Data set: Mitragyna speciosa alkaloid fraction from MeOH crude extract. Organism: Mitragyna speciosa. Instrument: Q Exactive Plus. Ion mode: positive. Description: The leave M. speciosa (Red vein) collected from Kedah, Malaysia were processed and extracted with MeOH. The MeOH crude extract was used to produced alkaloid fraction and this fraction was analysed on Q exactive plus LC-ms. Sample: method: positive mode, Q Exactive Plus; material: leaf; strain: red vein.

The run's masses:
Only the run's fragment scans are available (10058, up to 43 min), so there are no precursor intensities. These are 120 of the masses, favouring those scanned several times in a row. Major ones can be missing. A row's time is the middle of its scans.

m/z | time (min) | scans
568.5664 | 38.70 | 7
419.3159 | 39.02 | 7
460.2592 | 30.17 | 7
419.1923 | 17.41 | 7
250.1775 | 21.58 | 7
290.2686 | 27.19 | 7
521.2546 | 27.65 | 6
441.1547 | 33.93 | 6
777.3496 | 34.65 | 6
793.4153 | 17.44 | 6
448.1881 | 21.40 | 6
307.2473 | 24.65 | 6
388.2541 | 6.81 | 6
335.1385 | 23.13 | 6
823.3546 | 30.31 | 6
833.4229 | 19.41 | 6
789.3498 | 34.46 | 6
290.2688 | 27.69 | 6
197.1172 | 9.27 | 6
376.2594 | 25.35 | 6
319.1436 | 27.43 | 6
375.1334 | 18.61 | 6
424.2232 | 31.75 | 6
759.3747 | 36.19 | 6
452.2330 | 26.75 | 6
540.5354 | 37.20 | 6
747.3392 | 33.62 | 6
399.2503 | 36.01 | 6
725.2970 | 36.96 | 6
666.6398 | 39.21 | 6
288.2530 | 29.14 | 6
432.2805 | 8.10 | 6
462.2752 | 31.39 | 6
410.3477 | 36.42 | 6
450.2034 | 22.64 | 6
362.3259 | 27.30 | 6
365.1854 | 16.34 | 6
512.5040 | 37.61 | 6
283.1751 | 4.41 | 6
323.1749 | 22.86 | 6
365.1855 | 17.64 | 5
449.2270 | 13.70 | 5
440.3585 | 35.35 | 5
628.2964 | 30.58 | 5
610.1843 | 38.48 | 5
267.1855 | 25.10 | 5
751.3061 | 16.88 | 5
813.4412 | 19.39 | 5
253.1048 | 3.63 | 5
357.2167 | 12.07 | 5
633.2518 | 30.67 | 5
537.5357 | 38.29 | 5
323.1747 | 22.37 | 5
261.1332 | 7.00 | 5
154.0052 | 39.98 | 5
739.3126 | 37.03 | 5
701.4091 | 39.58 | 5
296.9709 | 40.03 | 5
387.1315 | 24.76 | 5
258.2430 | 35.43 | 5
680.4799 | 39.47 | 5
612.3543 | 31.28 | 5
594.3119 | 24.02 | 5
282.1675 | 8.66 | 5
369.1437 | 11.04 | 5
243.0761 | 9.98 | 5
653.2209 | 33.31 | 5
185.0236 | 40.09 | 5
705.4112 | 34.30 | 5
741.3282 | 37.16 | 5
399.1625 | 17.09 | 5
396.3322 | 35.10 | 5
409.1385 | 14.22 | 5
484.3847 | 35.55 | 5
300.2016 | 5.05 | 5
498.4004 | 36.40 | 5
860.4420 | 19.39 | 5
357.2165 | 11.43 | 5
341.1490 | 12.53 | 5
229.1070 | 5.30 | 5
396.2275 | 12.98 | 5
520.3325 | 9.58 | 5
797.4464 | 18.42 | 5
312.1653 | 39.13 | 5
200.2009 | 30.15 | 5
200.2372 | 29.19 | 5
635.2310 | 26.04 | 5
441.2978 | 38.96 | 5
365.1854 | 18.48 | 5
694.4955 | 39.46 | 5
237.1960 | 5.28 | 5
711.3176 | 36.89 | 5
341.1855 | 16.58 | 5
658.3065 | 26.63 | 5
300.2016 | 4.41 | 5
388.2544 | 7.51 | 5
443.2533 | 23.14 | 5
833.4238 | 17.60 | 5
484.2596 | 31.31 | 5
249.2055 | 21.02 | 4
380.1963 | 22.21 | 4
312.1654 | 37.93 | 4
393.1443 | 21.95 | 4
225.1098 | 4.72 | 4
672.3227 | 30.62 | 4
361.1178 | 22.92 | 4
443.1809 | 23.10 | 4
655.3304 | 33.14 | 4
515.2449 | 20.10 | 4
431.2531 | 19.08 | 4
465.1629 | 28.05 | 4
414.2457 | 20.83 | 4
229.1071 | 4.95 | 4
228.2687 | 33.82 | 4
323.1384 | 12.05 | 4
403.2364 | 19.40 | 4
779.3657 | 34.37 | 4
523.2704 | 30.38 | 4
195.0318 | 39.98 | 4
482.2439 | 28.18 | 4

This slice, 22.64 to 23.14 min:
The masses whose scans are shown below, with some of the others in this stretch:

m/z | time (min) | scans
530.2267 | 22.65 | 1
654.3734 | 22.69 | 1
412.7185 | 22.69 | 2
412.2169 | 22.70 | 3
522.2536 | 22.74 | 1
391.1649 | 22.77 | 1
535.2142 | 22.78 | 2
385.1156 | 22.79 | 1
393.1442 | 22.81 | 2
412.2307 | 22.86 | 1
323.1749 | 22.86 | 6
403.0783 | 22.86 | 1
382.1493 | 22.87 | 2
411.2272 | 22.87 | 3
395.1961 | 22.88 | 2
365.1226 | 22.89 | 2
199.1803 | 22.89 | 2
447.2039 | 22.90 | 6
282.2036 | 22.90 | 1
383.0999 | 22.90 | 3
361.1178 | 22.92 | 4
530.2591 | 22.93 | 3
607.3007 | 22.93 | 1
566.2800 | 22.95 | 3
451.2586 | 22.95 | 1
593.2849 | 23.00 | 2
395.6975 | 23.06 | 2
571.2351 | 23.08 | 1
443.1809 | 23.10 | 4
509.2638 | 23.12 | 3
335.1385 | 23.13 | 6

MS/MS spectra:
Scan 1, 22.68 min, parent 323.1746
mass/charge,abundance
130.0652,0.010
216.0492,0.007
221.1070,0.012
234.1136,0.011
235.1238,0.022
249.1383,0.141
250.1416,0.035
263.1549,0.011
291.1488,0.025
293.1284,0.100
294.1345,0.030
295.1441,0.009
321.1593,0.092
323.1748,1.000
Assigned product ions: 293.1284 C18H17N2O2+, 291.1488 C19H19N2O+, 249.1383 C17H17N2+, 235.1238 C16H15N2+. C20H23N2O2+; most likely C20H22N2O2 as [M+H]+. No structure assigned.

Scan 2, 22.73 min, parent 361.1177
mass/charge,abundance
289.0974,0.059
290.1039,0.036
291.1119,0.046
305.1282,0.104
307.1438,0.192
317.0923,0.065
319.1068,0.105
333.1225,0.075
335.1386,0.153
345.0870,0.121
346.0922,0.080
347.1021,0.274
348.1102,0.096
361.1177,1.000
Best ion formula, uncertain: C21H17N2O4+.

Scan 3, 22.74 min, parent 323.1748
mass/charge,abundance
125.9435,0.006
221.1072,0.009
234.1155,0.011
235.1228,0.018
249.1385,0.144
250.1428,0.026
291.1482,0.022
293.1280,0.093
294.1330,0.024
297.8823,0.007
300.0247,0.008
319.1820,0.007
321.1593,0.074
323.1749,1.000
Fragments: 293.1280 C18H17N2O2+, 291.1482 C19H19N2O+, 249.1385 C17H17N2+, 235.1228 C16H15N2+. C20H23N2O2+; most likely C20H22N2O2 as [M+H]+. No structure assigned.

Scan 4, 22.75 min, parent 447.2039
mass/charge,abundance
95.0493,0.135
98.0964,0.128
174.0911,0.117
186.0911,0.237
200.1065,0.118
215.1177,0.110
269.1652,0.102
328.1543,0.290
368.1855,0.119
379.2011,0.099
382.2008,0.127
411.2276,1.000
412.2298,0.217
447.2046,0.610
Fragments: 411.2276 C24H31N2O4+, 328.1543 C19H22NO4+, 186.0911 C12H12NO+, 95.0493 C6H7O+. Best ion formula, uncertain: C24H32ClN2O4+.

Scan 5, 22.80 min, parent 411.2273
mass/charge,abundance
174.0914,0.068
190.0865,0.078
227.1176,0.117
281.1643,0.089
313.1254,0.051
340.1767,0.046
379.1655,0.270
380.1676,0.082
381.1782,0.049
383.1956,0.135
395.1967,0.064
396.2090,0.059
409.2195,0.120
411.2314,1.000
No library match. No confident formula. Neutral losses: C2H4 to 383.1956.

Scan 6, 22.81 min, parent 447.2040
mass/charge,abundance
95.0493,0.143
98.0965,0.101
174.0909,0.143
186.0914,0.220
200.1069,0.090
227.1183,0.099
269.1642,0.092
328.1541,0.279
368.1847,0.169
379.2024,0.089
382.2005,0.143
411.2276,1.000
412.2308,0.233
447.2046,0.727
Fragment formulas: 411.2276 C24H31N2O4+, 368.1847 C22H26NO4+, 328.1541 C19H22NO4+, 186.0914 C12H12NO+, 174.0909 C11H12NO+, 95.0493 C6H7O+. Best ion formula, uncertain: C24H32ClN2O4+.

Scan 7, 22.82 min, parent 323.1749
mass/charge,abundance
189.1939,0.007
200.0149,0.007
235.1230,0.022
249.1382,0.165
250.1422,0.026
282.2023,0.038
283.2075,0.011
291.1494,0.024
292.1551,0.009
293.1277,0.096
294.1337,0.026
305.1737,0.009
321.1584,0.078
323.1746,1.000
Assigned ions: 293.1277 C18H17N2O2+, 249.1382 C17H17N2+. C20H23N2O2+; most likely C20H22N2O2 as [M+H]+. No structure assigned.

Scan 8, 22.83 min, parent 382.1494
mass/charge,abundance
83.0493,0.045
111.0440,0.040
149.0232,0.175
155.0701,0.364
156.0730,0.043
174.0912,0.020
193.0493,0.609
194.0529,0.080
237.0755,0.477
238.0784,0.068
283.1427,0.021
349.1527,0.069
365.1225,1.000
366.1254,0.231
Fragment formulas: 365.1225 C18H21O8+, 237.0755 C12H13O5+, 193.0493 C10H9O4+, 155.0701 C8H11O3+, 149.0232 C8H5O3+, 83.0493 C5H7O+. C18H24NO8+; most likely C18H20O8 as [M+NH4]+. No structure assigned. Class: Carboxylic acids and derivatives.
Candidates for C18H20O8 [M+NH4]+, with the chance of each: O=C1CCCCC(=O)OCCOC(=O)c2cccc(c2)C(=O)OCCO1 (0.15); O=C1CCCCC(=O)OCCOC(=O)c2ccccc2C(=O)OCCO1 (in silico) (0.05); O=C1CCCCC(=O)OCCOC(=O)c2ccc(cc2)C(=O)OCCO1 (in silico) (0.03); something else (0.77)

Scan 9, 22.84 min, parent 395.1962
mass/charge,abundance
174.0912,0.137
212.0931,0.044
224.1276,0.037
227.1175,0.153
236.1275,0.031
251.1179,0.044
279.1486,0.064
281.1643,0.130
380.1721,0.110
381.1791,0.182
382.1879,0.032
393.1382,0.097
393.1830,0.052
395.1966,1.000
Peaks explained: 381.1791 C22H25N2O4+, 281.1643 C18H21N2O+, 279.1486 C18H19N2O+, 227.1175 C14H15N2O+, 212.0931 C10H14NO4+, 174.0912 C11H12NO+. C23H27N2O4+; most likely C23H26N2O4 as [M+H]+. No structure assigned.

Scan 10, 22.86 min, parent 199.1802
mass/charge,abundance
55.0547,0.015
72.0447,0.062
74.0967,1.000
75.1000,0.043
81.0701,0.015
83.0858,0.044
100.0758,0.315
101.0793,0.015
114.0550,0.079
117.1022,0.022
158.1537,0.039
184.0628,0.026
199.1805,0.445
Assigned ions: 100.0758 C5H10NO+, 74.0967 C4H12N+. C11H23N2O+; most likely C11H22N2O as [M+H]+. No structure assigned. Class: Organic carbonic acids and derivatives.
Candidates for C11H22N2O [M+H]+, with the chance of each: 3-cyclohexyl-1,1-diethylurea, CCN(CC)C(=O)NC1CCCCC1 (0.20); something else (0.80)

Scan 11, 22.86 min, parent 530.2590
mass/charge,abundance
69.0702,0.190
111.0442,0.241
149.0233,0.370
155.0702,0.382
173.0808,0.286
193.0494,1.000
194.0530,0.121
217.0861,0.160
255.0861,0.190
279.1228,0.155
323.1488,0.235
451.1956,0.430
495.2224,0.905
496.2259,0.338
C25H40NO11+; most likely C25H36O11 as [M+NH4]+. No structure assigned.

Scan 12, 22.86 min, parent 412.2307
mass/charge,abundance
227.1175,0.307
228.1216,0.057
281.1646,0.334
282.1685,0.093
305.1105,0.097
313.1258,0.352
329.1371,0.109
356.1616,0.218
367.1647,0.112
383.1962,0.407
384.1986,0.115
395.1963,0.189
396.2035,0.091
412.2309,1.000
Best ion formula, uncertain: C24H31N2O4+. The selected precursor is its M+1 isotope peak.

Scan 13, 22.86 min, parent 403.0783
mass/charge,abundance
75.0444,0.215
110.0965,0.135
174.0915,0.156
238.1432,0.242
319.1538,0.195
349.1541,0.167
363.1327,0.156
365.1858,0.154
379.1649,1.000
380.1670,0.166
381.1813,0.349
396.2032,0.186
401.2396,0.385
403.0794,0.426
Appears at about the same time as scan 8, and together they fit one molecule, C18H20O8, as [M+NH4]+ there and [M+K]+ here. So this ion is probably C18H20KO8+.

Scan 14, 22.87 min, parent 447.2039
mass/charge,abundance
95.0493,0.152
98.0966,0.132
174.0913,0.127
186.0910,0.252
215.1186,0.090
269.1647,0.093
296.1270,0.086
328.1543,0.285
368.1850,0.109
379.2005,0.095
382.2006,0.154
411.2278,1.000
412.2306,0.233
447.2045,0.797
Assigned product ions: 411.2278 C24H31N2O4+, 382.2006 C23H28NO4+, 328.1543 C19H22NO4+, 186.0910 C12H12NO+, 98.0966 C6H12N+, 95.0493 C6H7O+. Best ion formula, uncertain: C24H32ClN2O4+.

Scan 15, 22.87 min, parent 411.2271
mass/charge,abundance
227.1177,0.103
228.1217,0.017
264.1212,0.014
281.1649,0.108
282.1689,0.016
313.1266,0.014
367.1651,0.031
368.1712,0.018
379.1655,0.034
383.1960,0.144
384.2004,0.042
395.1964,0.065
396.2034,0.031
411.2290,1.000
Fragment formulas: 395.1964 C23H27N2O4+, 383.1960 C22H27N2O4+, 367.1651 C21H23N2O4+, 281.1649 C18H21N2O+, 227.1177 C14H15N2O+. Best ion formula, uncertain: C24H31N2O4+.

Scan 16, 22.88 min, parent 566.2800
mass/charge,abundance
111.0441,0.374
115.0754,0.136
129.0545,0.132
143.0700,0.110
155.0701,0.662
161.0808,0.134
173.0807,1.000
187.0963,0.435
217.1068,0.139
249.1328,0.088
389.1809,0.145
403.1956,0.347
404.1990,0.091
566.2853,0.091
C25H44NO13+; most likely C25H40O13 as [M+NH4]+. No structure assigned.

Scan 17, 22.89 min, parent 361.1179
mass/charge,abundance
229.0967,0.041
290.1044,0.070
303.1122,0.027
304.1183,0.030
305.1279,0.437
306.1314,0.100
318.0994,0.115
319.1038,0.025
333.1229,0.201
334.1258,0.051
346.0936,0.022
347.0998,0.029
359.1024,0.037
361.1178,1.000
Peaks explained: 333.1229 C20H17N2O3+, 305.1279 C19H17N2O2+. Best ion formula, uncertain: C21H17N2O4+.

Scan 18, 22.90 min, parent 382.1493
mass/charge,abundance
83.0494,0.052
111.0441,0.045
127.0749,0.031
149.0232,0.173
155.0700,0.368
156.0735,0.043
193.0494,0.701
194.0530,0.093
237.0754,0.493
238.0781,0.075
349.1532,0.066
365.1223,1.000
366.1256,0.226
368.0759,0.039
Fragments: 365.1223 C18H21O8+, 237.0754 C12H13O5+, 193.0494 C10H9O4+. C18H24NO8+; most likely C18H20O8 as [M+NH4]+. No structure assigned. Class: Carboxylic acids and derivatives.
Candidates for C18H20O8 [M+NH4]+, with the chance of each: O=C1CCCCC(=O)OCCOC(=O)c2cccc(c2)C(=O)OCCO1 (0.15); O=C1CCCCC(=O)OCCOC(=O)c2ccccc2C(=O)OCCO1 (in silico) (0.05); O=C1CCCCC(=O)OCCOC(=O)c2ccc(cc2)C(=O)OCCO1 (in silico) (0.03); something else (0.77)

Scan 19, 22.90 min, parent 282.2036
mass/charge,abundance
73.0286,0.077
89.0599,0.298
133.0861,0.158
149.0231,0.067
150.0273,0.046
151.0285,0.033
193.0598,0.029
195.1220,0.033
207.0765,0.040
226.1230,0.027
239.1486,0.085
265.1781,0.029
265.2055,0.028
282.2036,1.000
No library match. No confident formula. Small ions: 89.0599 C4H9O2+, 73.0286 C3H5O2+. Possible markers: 89.0599 (polyethylene glycol unit).

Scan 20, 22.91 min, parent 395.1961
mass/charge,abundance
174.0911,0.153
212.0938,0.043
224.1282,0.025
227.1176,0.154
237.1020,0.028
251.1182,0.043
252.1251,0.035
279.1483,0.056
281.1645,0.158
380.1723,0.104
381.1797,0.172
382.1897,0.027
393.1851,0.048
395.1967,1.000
Fragments: 381.1797 C22H25N2O4+, 281.1645 C18H21N2O+. C23H27N2O4+; most likely C23H26N2O4 as [M+H]+. No structure assigned.

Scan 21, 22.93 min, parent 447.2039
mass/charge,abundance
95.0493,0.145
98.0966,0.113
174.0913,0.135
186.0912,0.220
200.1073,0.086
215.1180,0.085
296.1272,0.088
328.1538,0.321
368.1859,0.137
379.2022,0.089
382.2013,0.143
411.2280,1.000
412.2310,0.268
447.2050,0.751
Fragment formulas: 411.2280 C24H31N2O4+, 328.1538 C19H22NO4+, 186.0912 C12H12NO+. Best ion formula, uncertain: C24H32ClN2O4+.

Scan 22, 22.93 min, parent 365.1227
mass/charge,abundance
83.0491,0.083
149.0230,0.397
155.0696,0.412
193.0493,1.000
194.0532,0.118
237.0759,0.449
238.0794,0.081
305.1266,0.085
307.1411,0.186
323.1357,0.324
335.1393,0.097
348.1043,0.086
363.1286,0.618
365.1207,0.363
Appears at about the same time as scan 8, and together they fit one molecule, C18H20O8, as [M+NH4]+ there and [M+H]+ here. So this ion is probably C18H21O8+.

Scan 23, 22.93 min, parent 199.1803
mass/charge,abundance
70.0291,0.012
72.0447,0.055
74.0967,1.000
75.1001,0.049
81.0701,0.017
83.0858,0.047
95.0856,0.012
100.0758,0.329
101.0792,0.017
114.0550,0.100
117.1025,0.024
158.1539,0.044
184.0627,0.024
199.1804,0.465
Assigned ions: 100.0758 C5H10NO+, 74.0967 C4H12N+. C11H23N2O+; most likely C11H22N2O as [M+H]+. No structure assigned. Class: Organic carbonic acids and derivatives.
Candidates for C11H22N2O [M+H]+, with the chance of each: 3-cyclohexyl-1,1-diethylurea, CCN(CC)C(=O)NC1CCCCC1 (0.20); something else (0.80)

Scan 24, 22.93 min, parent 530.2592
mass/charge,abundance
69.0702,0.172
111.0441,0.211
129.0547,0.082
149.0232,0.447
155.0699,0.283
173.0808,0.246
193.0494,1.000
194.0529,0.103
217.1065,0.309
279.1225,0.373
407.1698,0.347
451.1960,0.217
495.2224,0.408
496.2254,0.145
Peaks explained: 495.2224 C25H35O10+, 193.0494 C10H9O4+, 149.0232 C8H5O3+. C25H40NO11+; most likely C25H36O11 as [M+NH4]+. No structure assigned.

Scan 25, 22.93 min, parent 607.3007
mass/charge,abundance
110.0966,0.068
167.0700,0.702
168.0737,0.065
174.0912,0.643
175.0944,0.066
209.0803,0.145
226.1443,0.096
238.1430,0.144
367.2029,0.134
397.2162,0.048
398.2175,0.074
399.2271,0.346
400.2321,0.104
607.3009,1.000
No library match. No confident formula. Small ions: 110.0966 C7H12N+.

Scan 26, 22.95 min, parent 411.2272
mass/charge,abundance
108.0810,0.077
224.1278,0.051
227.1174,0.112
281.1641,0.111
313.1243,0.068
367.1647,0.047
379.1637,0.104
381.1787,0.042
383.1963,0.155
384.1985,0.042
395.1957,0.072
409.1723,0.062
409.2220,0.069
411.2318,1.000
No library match. Tentative formulas, best first: C24H31N2O4+, score 0.13. Neutral losses: C2H4 to 383.1963. Small ions: 108.0810 C7H10N+.

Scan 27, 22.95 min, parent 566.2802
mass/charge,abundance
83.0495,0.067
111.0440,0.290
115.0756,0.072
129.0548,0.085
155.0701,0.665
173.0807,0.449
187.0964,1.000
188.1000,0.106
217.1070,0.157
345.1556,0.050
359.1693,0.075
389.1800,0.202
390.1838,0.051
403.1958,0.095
Assigned ions: 187.0964 C9H15O4+, 155.0701 C8H11O3+. C25H44NO13+; most likely C25H40O13 as [M+NH4]+. No structure assigned.

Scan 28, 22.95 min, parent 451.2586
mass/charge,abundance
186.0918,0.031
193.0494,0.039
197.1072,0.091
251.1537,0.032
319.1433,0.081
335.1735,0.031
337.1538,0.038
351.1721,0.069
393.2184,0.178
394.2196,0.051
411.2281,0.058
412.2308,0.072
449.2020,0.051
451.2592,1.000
Peaks explained: 411.2281 C24H31N2O4+, 393.2184 C24H29N2O3+, 351.1721 C21H23N2O3+, 319.1433 C20H19N2O2+, 197.1072 C13H13N2+, 193.0494 C10H9O4+. Best ion formula, uncertain: C27H35N2O4+.

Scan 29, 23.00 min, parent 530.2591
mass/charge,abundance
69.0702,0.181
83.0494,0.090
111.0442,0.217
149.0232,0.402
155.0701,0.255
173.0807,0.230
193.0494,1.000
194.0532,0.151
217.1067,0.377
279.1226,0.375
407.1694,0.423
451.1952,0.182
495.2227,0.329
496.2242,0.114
Peaks explained: 217.1067 C10H17O5+, 193.0494 C10H9O4+, 149.0232 C8H5O3+. C25H40NO11+; most likely C25H36O11 as [M+NH4]+. No structure assigned.

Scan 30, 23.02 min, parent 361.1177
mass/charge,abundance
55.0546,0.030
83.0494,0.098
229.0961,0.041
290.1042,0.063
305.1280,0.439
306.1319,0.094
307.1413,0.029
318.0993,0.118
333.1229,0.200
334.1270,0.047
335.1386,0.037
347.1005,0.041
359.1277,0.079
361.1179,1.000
Assigned product ions: 333.1229 C20H17N2O3+, 305.1280 C19H17N2O2+, 229.0961 C13H13N2O2+, 83.0494 C5H7O+, 55.0546 C4H7+. Best ion formula, uncertain: C21H17N2O4+.

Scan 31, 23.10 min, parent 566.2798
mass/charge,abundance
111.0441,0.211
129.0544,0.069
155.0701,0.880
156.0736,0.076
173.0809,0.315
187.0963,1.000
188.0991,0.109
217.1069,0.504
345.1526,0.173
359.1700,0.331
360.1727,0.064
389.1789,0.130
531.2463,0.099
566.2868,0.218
Fragments: 217.1069 C10H17O5+, 187.0963 C9H15O4+, 155.0701 C8H11O3+. C25H44NO13+; most likely C25H40O13 as [M+NH4]+. No structure assigned.

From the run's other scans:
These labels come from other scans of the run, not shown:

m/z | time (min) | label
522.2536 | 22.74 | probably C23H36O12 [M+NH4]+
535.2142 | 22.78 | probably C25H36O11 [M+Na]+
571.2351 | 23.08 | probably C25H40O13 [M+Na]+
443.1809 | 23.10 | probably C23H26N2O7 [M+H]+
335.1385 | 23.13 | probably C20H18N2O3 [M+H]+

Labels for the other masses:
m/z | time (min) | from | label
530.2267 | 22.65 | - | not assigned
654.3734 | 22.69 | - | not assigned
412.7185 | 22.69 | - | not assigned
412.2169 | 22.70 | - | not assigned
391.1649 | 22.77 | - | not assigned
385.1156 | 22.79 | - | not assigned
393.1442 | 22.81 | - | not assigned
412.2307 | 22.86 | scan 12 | perhaps an isotope peak of C24H31N2O4+
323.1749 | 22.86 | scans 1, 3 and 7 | probably C20H22N2O2 [M+H]+
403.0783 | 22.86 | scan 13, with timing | probably [M+K]+ of the molecule that gives 382.1493 (C18H20O8)
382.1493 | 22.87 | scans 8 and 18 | probably C18H20O8 [M+NH4]+
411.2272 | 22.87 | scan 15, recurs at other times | tentatively C24H31N2O4+ (perhaps background, or a peak's tail)
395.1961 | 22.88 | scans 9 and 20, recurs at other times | probably C23H26N2O4 [M+H]+ (perhaps background, or a peak's tail)
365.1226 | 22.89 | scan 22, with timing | probably [M+H]+ of the molecule that gives 382.1493 (C18H20O8)
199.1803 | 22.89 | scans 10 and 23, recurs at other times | probably C11H22N2O [M+H]+ (perhaps background, or a peak's tail)
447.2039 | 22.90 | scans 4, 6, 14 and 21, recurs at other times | tentatively C24H32ClN2O4+ (perhaps background, or a peak's tail)
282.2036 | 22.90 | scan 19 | not assigned
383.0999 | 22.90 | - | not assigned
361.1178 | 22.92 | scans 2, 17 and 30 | tentatively C21H17N2O4+
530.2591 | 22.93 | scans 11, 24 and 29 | probably C25H36O11 [M+NH4]+
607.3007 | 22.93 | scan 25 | not assigned
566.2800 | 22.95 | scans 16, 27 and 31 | probably C25H40O13 [M+NH4]+
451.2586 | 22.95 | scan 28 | tentatively C27H35N2O4+
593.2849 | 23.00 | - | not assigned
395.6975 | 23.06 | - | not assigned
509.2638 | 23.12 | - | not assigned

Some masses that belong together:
- At 22.87 min, 3 masses probably come from one molecule, C18H20O8: 382.1493 [M+NH4]+, 365.1226 [M+H]+ and 403.0783 [M+K]+.